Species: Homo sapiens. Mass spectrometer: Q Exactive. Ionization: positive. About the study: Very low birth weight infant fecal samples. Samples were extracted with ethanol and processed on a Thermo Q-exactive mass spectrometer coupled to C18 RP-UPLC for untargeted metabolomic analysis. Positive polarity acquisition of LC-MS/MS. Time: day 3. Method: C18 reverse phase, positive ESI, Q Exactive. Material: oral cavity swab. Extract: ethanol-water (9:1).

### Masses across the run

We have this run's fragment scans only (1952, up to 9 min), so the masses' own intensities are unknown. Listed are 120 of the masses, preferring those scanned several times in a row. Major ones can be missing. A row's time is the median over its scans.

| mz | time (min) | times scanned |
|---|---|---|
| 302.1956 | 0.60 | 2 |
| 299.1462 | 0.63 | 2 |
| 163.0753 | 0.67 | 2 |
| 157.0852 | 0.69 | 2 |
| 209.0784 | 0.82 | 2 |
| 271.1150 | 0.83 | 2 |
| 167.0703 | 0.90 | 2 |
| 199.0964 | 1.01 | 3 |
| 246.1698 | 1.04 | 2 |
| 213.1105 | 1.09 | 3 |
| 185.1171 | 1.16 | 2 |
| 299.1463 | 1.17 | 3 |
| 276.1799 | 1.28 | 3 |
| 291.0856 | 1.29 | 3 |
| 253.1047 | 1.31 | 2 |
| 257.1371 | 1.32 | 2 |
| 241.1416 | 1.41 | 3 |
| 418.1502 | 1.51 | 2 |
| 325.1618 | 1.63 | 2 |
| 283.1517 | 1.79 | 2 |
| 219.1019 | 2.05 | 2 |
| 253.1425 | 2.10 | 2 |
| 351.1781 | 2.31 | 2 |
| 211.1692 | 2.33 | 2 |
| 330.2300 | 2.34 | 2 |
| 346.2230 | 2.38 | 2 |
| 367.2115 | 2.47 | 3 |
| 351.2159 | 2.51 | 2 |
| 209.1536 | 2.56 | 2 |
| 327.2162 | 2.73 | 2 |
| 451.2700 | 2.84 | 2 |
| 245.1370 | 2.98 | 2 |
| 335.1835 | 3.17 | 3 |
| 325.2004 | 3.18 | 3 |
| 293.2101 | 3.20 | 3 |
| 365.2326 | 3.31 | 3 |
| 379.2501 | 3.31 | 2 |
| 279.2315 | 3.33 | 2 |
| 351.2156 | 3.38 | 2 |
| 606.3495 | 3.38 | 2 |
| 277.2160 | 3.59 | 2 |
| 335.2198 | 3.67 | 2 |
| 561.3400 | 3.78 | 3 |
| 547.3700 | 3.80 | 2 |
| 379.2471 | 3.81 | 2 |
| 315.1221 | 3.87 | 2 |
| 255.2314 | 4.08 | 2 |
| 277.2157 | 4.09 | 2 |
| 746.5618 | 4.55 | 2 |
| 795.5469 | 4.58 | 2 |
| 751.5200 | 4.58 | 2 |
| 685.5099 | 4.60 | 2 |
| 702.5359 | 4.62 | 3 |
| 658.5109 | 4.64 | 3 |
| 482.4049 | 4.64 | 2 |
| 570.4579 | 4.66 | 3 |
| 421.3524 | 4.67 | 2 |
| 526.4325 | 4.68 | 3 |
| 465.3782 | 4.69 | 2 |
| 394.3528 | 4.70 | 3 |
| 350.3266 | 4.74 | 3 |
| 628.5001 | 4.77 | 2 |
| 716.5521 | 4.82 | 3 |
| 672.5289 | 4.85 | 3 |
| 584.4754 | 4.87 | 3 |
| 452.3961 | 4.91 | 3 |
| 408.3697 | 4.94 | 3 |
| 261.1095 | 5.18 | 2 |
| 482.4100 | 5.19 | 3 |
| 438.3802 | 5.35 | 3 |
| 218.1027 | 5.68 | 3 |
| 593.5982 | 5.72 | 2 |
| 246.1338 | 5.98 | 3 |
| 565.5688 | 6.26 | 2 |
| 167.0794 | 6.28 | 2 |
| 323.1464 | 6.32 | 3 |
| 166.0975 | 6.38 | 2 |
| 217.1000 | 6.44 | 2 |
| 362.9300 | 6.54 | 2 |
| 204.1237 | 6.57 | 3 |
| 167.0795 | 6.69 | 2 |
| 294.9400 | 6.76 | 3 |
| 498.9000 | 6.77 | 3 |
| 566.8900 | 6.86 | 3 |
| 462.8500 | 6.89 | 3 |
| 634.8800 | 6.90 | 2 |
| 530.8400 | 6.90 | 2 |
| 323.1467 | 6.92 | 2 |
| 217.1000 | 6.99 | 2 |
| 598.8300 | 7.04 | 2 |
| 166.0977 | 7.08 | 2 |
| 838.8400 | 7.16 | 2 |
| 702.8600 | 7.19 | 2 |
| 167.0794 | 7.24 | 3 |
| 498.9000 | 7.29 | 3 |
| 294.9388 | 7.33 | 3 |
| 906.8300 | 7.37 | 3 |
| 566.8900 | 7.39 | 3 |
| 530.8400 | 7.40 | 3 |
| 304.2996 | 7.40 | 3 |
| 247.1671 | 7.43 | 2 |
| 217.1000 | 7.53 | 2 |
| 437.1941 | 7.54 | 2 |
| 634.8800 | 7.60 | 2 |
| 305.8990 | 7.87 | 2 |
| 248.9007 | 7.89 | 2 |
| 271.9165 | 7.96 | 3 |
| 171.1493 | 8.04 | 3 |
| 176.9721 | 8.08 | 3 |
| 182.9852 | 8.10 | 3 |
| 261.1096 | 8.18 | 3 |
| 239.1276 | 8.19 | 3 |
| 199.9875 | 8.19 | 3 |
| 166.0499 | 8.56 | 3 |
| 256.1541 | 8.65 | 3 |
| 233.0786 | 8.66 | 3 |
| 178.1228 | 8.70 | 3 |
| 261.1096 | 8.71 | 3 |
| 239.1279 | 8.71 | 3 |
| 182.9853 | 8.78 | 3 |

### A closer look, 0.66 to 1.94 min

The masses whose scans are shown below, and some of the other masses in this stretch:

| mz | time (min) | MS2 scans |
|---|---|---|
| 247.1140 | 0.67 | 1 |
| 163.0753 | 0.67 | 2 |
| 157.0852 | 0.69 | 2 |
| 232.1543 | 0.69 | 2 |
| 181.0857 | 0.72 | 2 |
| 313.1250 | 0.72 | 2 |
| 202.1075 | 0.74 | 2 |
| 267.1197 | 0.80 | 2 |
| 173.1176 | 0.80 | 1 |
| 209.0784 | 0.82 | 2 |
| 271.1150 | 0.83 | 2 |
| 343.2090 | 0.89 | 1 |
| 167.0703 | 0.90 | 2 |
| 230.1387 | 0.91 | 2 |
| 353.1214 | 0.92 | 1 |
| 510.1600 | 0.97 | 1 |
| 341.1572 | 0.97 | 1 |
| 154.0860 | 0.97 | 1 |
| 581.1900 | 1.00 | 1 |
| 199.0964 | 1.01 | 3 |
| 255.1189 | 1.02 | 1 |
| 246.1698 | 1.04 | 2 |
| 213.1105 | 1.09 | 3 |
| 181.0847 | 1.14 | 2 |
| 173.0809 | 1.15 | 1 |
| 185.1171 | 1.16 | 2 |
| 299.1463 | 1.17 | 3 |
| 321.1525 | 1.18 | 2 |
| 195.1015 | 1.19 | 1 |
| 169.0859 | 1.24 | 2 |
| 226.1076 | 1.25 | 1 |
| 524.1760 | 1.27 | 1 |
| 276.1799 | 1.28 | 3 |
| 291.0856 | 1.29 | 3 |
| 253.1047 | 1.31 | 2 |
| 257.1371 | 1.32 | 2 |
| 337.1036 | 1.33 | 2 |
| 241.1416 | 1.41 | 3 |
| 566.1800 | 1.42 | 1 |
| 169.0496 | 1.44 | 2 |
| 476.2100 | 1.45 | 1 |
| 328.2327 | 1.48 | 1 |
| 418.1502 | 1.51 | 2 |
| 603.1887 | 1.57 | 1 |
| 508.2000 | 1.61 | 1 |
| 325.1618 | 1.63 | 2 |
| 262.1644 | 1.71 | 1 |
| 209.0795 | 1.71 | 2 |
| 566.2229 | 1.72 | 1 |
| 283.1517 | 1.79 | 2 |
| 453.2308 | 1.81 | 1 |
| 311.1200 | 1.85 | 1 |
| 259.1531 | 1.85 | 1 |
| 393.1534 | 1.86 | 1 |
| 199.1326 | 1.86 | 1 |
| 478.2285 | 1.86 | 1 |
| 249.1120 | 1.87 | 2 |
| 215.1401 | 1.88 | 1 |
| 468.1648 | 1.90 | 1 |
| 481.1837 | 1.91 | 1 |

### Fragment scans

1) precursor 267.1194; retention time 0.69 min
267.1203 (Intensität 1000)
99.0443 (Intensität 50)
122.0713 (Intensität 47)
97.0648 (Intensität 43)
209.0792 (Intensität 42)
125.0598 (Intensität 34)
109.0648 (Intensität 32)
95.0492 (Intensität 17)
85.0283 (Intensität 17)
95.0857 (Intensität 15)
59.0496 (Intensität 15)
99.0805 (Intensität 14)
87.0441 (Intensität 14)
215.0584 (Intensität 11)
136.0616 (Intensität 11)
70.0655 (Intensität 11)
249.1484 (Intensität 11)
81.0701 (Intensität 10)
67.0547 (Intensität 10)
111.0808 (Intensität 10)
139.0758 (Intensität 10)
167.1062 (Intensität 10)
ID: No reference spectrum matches. No confident formula. Low-mass fragments fit 125.0598 C7H9O2+, 122.0713 C6H8N3+, 111.0808 C7H11O+, 99.0805 C6H11O+, 99.0443 C5H7O2+, 97.0648 C6H9O+, 95.0857 C7H11+, 95.0492 C6H7O+, 87.0441 C4H7O2+, 85.0283 C4H5O2+, 81.0701 C6H9+, 70.0655 C4H8N+, 67.0547 C5H7+, 59.0496 C3H7O+. Often a marker: 70.0655 (proline immonium); isomers are possible.

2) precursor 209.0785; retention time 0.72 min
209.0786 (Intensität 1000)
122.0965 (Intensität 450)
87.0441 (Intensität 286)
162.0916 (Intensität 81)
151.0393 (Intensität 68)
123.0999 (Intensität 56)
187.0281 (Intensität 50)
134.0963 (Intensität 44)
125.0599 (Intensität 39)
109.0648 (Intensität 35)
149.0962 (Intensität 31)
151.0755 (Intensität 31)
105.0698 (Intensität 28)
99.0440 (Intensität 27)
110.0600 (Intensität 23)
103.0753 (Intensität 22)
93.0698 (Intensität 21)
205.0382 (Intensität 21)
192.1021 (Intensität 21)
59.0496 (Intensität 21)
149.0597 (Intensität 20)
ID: Composition C9H14NaO4+; not identified further. Another ion of the same compound would help confirm this.

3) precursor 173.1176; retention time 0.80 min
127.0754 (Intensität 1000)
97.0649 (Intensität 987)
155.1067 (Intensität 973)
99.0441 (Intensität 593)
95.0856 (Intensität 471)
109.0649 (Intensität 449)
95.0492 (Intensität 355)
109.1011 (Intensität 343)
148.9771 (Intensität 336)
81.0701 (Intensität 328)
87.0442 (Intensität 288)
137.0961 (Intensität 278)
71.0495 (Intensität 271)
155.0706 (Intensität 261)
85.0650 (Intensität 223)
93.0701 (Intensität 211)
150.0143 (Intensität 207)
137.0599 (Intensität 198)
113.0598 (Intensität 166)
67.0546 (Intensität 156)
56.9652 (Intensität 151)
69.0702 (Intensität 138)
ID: C9H17O3+; most likely C9H16O3 as [M+H]+. No structure assigned. Estimated probability 0.91.
Fragment ions:
- 67.0546: C5H7+
- 69.0702: C5H9+
- 71.0495: C4H7O+
- 81.0701: C6H9+ loss of C3H8O3
- 85.0650: C5H9O+ loss of C4H8O2
- 87.0442: C4H7O2+ loss of C5H10O
- 93.0701: C7H9+
- 95.0492: C6H7O+
- 95.0856: C7H11+ loss of C2H6O3
- 97.0649: C6H9O+ loss of C3H8O2
- 99.0441: C5H7O2+ loss of C4H10O
- 109.0649: C7H9O+
- 109.1011: C8H13+ loss of CH2O2 + H2O
- 113.0598: C6H9O2+ loss of C3H8O
- 127.0754: C7H11O2+ loss of C2H6O
- 137.0961: C9H13O+ loss of 2 H2O
- 155.1067: C9H15O2+ loss of H2O

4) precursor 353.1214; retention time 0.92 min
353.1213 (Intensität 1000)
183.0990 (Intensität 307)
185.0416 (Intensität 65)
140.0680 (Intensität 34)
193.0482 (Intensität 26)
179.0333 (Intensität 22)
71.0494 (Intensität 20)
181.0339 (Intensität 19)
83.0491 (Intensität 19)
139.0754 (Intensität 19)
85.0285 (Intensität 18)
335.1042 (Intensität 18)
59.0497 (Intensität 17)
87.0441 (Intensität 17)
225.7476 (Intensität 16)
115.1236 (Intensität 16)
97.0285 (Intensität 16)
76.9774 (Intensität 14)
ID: C15H22NaO8+; most likely C15H22O8 as [M+Na]+. No structure assigned. Estimated probability 0.92.
Fragment ions:
- 59.0497: C3H7O+
- 71.0494: C4H7O+
- 83.0491: C5H7O+
- 85.0285: C4H5O2+
- 87.0441: C4H7O2+
- 97.0285: C5H5O2+
- 139.0754: C8H11O2+
- 179.0333: C9H7O4+
- 181.0339: C5H9O7+
- 183.0990: C8H16NaO3+
- 185.0416: C6H10NaO5+
- 193.0482: C8H10NaO4+
- 353.1213: C15H22NaO8+ precursor

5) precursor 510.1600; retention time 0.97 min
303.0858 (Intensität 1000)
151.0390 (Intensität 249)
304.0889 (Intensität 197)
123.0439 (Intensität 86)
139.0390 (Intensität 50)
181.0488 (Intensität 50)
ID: C23H28NO12+; most likely C23H24O12 as [M+NH4]+. No structure assigned. Estimated probability 0.78.
Fragment ions:
- 123.0439: C7H7O2+
- 139.0390: C7H7O3+
- 151.0390: C8H7O3+
- 181.0488: C9H9O4+
- 303.0858: C16H15O6+

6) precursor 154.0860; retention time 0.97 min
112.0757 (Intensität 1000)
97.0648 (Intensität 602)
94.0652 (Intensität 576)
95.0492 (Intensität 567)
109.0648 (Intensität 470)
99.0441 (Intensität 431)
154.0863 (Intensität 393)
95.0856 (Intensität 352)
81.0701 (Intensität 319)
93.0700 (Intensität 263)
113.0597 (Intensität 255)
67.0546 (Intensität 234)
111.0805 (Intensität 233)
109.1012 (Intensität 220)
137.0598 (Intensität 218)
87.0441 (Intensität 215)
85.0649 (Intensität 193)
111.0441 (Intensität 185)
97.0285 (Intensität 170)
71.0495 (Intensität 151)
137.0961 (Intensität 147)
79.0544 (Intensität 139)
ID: Composition C8H12NO2+; not identified further. Estimated probability 0.99.
Fragment ions:
- 67.0546: C5H7+ loss of C3H5NO2
- 71.0495: C4H7O+ loss of C4H5NO
- 79.0544: C6H7+ loss of C2H5NO2
- 81.0701: C6H9+ loss of C2H3NO2
- 85.0649: C5H9O+ loss of C3H3NO
- 87.0441: C4H7O2+ loss of C4H5N
- 93.0700: C7H9+ loss of CH3NO2
- 94.0652: C6H8N+ loss of C2H4O2
- 95.0492: C6H7O+ loss of C2H5NO
- 95.0856: C7H11+ loss of CHNO2
- 97.0285: C5H5O2+ loss of C3H7N
- 97.0648: C6H9O+ loss of C2H3NO
- 99.0441: C5H7O2+ loss of C3H5N
- 109.0648: C7H9O+ loss of CH3NO
- 111.0441: C6H7O2+ loss of C2H5N
- 111.0805: C7H11O+ loss of HNCO
- 112.0757: C6H10NO+ loss of C2H2O
- 113.0597: C6H9O2+ loss of C2H3N
- 137.0598: C8H9O2+ loss of NH3
- 154.0863: C8H12NO2+ precursor

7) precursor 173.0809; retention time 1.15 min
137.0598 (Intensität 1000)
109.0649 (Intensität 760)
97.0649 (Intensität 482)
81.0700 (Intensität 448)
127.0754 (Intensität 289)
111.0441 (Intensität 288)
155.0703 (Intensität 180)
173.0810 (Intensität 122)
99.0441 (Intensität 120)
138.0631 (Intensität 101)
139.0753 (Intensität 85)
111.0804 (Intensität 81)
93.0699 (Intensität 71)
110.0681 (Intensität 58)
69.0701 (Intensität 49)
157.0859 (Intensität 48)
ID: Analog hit: Terrein | CC=CC1=CC(=O)C(O)C1O | [M+H]+ | delta +18.0106 | +H2O. Ion formula C8H13O4+. The formula is firmer than the structure.
Fragment ions:
- 81.0700: C6H9+ loss of C2H4O4
- 93.0699: C7H9+ loss of CH4O4
- 97.0649: C6H9O+ loss of C2H4O3
- 109.0649: C7H9O+ loss of CH2O2 + H2O
- 111.0441: C6H7O2+ loss of C2H6O2
- 111.0804: C7H11O+ loss of CH2O3
- 127.0754: C7H11O2+ loss of CH2O2
- 137.0598: C8H9O2+ loss of 2 H2O
- 155.0703: C8H11O3+ loss of H2O
- 173.0810: C8H13O4+ precursor

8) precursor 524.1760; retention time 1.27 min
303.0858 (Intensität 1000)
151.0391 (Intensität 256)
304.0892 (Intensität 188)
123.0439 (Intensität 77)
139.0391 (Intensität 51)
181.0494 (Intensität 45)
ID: C24H30NO12+; most likely C24H26O12 as [M+NH4]+. No structure assigned. Estimated probability 0.90.
Fragment ions:
- 123.0439: C7H7O2+
- 139.0391: C7H7O3+
- 151.0391: C8H7O3+
- 181.0494: C9H9O4+
- 303.0858: C16H15O6+

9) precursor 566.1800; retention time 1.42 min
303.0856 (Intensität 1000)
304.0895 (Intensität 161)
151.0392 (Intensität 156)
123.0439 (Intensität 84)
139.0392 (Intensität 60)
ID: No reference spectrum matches. Ranked ion formulas (unconfirmed): C33H28NO8+, score 0.28. Low-mass fragments fit 139.0392 C7H7O3+.

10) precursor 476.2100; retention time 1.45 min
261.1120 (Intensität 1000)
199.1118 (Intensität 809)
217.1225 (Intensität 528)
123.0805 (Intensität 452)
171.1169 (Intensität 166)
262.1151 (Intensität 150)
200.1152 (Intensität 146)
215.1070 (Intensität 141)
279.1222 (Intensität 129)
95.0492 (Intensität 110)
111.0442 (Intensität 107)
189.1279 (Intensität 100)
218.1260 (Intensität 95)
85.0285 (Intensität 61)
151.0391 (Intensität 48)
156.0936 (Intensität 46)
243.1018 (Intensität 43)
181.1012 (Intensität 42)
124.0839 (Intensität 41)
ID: C21H34NO11+; most likely C21H30O11 as [M+NH4]+. No structure assigned. Estimated probability 0.97.
Fragment ions:
- 85.0285: C4H5O2+
- 95.0492: C6H7O+
- 111.0442: C6H7O2+
- 151.0391: C8H7O3+
- 171.1169: C13H15+
- 181.1012: C14H13+
- 189.1279: C13H17O+
- 199.1118: C14H15O+
- 215.1070: C14H15O2+
- 217.1225: C14H17O2+
- 243.1018: C15H15O3+
- 261.1120: C15H17O4+
- 279.1222: C15H19O5+
Possible structures for C21H30O11 [M+NH4]+ (probability):
- 0.15 CC(C=CC1(O)C2(C)CC(OC3OC(CO)C(O)C(O)C3O)CC1(C)C(=O)O2)=CC(=O)O
- 0.10 CC(C=CC1(O)C2(C)CC(OCC3OC(O)C(O)C(O)C3O)CC1(C)C(=O)O2)=CC(=O)O
- 0.06 CC1C(OC2OC(CO)C(O)C(O)C2O)CCC2(C)C(O)c3ccoc3C(O)(C(=O)O)C12
- 0.69 something else

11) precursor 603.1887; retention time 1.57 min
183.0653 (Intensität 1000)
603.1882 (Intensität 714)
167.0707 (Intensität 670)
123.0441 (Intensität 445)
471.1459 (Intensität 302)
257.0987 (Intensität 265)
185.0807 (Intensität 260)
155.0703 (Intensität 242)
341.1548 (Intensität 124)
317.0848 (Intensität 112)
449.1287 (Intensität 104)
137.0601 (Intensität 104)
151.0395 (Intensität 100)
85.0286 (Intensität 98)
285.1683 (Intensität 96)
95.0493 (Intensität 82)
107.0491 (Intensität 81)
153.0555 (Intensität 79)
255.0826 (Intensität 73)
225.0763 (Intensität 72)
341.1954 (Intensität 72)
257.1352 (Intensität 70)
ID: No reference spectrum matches. Ranked ion formulas (unconfirmed): C30H35O11S+, score 0.56. Top candidate: [M+H]+ of C30H34O11S. Assuming C30H35O11S+: assigned product ions: 449.1287 C22H25O8S+, 341.1548 C24H21O2+, 317.0848 C17H17O4S+, 257.1352 C17H21S+, 257.0987 C16H17OS+, 255.0826 C16H15OS+, 225.0763 C11H13O5+, 185.0807 C9H13O4+, 183.0653 C9H11O4+, 167.0707 C9H11O3+, 155.0703 C8H11O3+, 153.0555 C8H9O3+, 151.0395 C8H7O3+, 137.0601 C8H9O2+, 123.0441 C7H7O2+, 107.0491 C7H7O+, 95.0493 C6H7O+, 85.0286 C4H5O2+. Mass differences fit C5H8O4 to 471.1459.

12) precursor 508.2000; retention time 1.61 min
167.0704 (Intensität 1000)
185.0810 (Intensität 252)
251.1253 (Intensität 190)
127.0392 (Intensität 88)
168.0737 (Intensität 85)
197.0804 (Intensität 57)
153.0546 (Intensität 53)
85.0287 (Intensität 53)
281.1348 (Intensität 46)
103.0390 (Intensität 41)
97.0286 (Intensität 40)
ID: C21H34NO13+; most likely C21H30O13 as [M+NH4]+. No structure assigned. Estimated probability 0.90.
Fragment ions:
- 85.0287: C4H5O2+
- 97.0286: C5H5O2+
- 103.0390: C4H7O3+
- 127.0392: C6H7O3+
- 153.0546: C8H9O3+
- 167.0704: C9H11O3+
- 185.0810: C9H13O4+
- 197.0804: C10H13O4+

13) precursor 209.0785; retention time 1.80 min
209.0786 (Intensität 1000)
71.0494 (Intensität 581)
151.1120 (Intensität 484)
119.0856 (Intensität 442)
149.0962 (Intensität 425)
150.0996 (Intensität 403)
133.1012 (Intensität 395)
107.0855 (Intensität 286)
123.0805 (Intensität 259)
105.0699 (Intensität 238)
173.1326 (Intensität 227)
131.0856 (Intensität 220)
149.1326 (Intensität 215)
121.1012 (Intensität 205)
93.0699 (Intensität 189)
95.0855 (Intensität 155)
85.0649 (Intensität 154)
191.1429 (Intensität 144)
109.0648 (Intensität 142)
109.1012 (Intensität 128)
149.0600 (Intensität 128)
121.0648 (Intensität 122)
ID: C9H14NaO4+; most likely C9H14O4 as [M+Na]+. No structure assigned. Another ion of the same compound would help confirm this. Estimated probability 0.90.
Fragment ions:
- 71.0494: C4H7O+
- 85.0649: C5H9O+
- 93.0699: C7H9+
- 95.0855: C7H11+
- 105.0699: C8H9+
- 107.0855: C8H11+
- 109.0648: C7H9O+
- 121.0648: C8H9O+
- 149.0600: C9H9O2+
- 209.0786: C9H14NaO4+ precursor

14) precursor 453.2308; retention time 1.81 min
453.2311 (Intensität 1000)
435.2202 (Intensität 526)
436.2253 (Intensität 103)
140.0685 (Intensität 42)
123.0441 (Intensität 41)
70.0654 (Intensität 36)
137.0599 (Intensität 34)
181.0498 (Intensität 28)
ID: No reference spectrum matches. No confident formula. Mass differences fit H2O to 435.2202. Low-mass fragments fit 123.0441 C7H7O2+, 70.0654 C4H8N+.

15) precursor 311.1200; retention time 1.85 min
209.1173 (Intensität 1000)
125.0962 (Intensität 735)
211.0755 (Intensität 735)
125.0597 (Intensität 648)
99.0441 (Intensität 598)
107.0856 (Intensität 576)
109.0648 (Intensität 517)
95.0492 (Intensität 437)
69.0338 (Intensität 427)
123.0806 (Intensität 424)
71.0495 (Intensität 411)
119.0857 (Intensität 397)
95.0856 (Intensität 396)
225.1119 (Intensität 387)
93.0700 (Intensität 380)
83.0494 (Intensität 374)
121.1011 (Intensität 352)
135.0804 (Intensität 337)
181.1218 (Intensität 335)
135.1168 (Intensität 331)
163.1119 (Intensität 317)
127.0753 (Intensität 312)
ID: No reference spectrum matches. No confident formula. Low-mass fragments fit 125.0962 C8H13O+, 125.0597 C7H9O2+, 121.1011 C9H13+, 119.0857 C9H11+, 107.0856 C8H11+, 99.0441 C5H7O2+, 95.0856 C7H11+, 95.0492 C6H7O+, 93.0700 C7H9+, 83.0494 C5H7O+, 71.0495 C4H7O+, 69.0338 C4H5O+.

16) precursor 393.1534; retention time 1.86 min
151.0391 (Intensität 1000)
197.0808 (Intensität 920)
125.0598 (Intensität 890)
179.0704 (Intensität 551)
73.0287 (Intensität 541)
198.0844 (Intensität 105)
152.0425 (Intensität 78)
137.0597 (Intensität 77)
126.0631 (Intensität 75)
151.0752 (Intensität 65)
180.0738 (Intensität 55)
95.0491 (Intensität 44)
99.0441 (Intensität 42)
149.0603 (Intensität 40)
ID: Composition C20H25O8+; not identified further. Estimated probability 1.00. Class: Organooxygen compounds.
Fragment ions:
- 73.0287: C3H5O2+
- 95.0491: C6H7O+
- 99.0441: C5H7O2+
- 125.0598: C7H9O2+
- 137.0597: C8H9O2+
- 149.0603: C9H9O2+
- 151.0391: C8H7O3+
- 151.0752: C9H11O2+
- 179.0704: C10H11O3+
- 197.0808: C10H13O4+

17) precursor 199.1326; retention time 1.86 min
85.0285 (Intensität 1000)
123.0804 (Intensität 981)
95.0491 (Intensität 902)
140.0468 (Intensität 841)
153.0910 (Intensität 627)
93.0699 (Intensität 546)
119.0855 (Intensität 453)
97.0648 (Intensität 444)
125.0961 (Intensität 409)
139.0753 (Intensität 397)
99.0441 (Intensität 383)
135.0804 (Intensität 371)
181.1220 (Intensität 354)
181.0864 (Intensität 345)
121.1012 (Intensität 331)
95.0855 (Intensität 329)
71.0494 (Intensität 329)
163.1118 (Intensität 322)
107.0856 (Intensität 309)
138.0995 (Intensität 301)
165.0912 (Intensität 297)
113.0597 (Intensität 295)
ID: C11H19O3+; most likely C11H18O3 as [M+H]+. No structure assigned. Estimated probability 0.93.
Fragment ions:
- 71.0494: C4H7O+
- 85.0285: C4H5O2+
- 93.0699: C7H9+
- 95.0491: C6H7O+
- 95.0855: C7H11+
- 97.0648: C6H9O+
- 99.0441: C5H7O2+
- 107.0856: C8H11+ loss of C3H8O3
- 113.0597: C6H9O2+ loss of C5H10O
- 119.0855: C9H11+
- 121.1012: C9H13+ loss of C2H6O3
- 125.0961: C8H13O+ loss of C3H6O2
- 135.0804: C9H11O+
- 139.0753: C8H11O2+ loss of C3H8O
- 153.0910: C9H13O2+ loss of C2H6O
- 163.1118: C11H15O+ loss of 2 H2O
- 165.0912: C10H13O2+
- 181.1220: C11H17O2+ loss of H2O

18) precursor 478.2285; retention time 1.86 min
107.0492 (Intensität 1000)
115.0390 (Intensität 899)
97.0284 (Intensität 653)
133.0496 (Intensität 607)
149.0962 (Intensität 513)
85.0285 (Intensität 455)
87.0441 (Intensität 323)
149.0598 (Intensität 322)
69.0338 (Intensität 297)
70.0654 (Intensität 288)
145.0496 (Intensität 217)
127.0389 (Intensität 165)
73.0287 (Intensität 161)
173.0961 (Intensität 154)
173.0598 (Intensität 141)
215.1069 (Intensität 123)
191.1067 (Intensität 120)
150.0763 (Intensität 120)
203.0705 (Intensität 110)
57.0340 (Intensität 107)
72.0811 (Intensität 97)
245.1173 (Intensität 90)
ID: Composition C21H36NO11+; not identified further. Estimated probability 1.00. Class: Fatty Acyls.
Fragment ions:
- 57.0340: C3H5O+
- 69.0338: C4H5O+
- 73.0287: C3H5O2+
- 85.0285: C4H5O2+
- 87.0441: C4H7O2+
- 97.0284: C5H5O2+
- 107.0492: C7H7O+
- 115.0390: C5H7O3+
- 127.0389: C6H7O3+
- 133.0496: C5H9O4+
- 145.0496: C6H9O4+
- 149.0598: C9H9O2+
- 149.0962: C10H13O+
- 150.0763: C5H12NO4+
- 173.0598: C11H9O2+
- 173.0961: C12H13O+
- 191.1067: C12H15O2+
- 203.0705: C12H11O3+
- 215.1069: C14H15O2+
- 245.1173: C15H17O3+

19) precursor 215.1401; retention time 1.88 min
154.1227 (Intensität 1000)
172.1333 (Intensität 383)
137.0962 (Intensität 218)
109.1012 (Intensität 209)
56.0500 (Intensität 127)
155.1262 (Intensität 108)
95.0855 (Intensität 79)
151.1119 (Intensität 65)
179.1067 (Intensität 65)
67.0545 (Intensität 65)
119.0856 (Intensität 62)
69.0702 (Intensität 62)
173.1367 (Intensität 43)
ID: C10H19N2O3+; most likely C10H18N2O3 as [M+H]+. No structure assigned. Estimated probability 0.93.
Fragment ions:
- 56.0500: C3H6N+
- 67.0545: C5H7+
- 69.0702: C5H9+
- 95.0855: C7H11+
- 109.1012: C8H13+
- 119.0856: C9H11+
- 137.0962: C9H13O+ loss of CH6N2O2
- 154.1227: C9H16NO+ loss of CH3NO2
- 172.1333: C9H18NO2+ loss of HNCO
Possible structures for C10H18N2O3 [M+H]+ (probability):
- 0.38 Dethiobiotin, CC1NC(=O)NC1CCCCCC(=O)O
- 0.04 2-[1-[(carbamoylamino)methyl]cyclohexyl]acetic acid, NC(=O)NCC1(CC(=O)O)CCCCC1
- 0.58 something else

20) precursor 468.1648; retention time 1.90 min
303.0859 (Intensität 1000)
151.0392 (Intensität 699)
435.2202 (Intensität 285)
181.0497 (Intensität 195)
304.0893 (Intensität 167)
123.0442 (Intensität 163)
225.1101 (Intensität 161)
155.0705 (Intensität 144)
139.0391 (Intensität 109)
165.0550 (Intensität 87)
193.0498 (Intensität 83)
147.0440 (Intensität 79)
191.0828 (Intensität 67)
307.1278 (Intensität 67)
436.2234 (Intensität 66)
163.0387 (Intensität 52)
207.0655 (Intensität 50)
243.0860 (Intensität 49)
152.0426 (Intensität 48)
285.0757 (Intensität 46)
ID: Tentative composition C25H26NO8+. Estimated probability 0.51.
Fragment ions:
- 123.0442: C7H7O2+
- 139.0391: C7H7O3+
- 147.0440: C9H7O2+
- 151.0392: C8H7O3+
- 155.0705: C8H11O3+
- 163.0387: C9H7O3+
- 165.0550: C9H9O3+
- 181.0497: C9H9O4+
- 193.0498: C10H9O4+
- 207.0655: C11H11O4+
- 243.0860: C11H15O6+
- 285.0757: C16H13O5+
- 303.0859: C16H15O6+

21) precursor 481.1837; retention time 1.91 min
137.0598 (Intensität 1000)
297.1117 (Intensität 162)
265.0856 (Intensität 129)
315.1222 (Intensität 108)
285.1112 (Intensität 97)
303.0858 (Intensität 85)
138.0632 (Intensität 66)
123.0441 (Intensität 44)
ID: Tentative composition C27H29O8+. Estimated probability 0.86.
Fragment ions:
- 123.0441: C7H7O2+
- 137.0598: C8H9O2+
- 265.0856: C17H13O3+
- 285.1112: C17H17O4+
- 297.1117: C18H17O4+
- 303.0858: C16H15O6+
- 315.1222: C18H19O5+

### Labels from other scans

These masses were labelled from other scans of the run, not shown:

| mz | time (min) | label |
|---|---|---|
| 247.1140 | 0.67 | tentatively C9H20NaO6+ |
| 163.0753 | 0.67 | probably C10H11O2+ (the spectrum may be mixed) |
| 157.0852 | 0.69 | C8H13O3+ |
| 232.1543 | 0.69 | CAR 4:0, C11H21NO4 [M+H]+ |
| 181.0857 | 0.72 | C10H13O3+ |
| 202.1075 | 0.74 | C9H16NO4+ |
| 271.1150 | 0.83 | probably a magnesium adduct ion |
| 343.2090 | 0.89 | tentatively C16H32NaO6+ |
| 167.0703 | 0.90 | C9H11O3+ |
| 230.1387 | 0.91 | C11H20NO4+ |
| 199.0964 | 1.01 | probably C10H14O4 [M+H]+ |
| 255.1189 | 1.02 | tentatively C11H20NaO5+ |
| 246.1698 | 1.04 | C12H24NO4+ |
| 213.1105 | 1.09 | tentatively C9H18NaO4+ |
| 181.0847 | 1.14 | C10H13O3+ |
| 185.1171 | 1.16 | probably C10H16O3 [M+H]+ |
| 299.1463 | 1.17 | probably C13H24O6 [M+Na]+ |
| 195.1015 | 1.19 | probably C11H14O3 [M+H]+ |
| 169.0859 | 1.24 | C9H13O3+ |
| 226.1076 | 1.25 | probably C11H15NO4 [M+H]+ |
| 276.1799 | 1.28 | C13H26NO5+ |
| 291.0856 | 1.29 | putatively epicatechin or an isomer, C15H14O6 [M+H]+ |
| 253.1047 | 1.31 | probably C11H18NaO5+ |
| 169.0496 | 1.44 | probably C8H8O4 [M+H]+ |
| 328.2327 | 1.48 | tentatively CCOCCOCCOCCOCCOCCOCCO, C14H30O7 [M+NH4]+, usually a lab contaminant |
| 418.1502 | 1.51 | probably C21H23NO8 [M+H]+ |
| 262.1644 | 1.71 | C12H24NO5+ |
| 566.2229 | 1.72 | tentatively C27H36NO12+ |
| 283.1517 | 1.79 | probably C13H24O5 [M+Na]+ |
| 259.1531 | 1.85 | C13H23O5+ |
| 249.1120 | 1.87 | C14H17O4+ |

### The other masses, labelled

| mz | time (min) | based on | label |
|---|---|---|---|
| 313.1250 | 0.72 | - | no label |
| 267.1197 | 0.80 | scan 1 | no label |
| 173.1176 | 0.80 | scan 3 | probably C9H16O3 [M+H]+ |
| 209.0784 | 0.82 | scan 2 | probably C9H14NaO4+ |
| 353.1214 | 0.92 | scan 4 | probably C15H22O8 [M+Na]+ |
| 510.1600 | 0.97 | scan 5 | probably C23H24O12 [M+NH4]+ |
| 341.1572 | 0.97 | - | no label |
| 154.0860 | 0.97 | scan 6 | C8H12NO2+ |
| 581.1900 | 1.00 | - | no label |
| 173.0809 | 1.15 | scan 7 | C8H13O4+ |
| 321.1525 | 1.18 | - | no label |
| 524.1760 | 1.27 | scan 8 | probably C24H26O12 [M+NH4]+ |
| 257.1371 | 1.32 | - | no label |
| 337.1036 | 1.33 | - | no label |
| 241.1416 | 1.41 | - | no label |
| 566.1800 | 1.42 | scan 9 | no label |
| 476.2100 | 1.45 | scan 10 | probably C21H30O11 [M+NH4]+ |
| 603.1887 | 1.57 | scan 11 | no label |
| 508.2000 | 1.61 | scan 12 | probably C21H30O13 [M+NH4]+ |
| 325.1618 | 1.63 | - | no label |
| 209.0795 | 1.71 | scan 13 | probably C9H14O4 [M+Na]+ |
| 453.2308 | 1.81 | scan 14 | no label |
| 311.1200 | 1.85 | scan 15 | no label |
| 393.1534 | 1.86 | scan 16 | C20H25O8+ |
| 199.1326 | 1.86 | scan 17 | probably C11H18O3 [M+H]+ |
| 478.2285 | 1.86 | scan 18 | C21H36NO11+ |
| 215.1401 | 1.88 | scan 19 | probably C10H18N2O3 [M+H]+ |
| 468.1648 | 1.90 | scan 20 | tentatively C25H26NO8+ |
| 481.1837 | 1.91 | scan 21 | tentatively C27H29O8+ |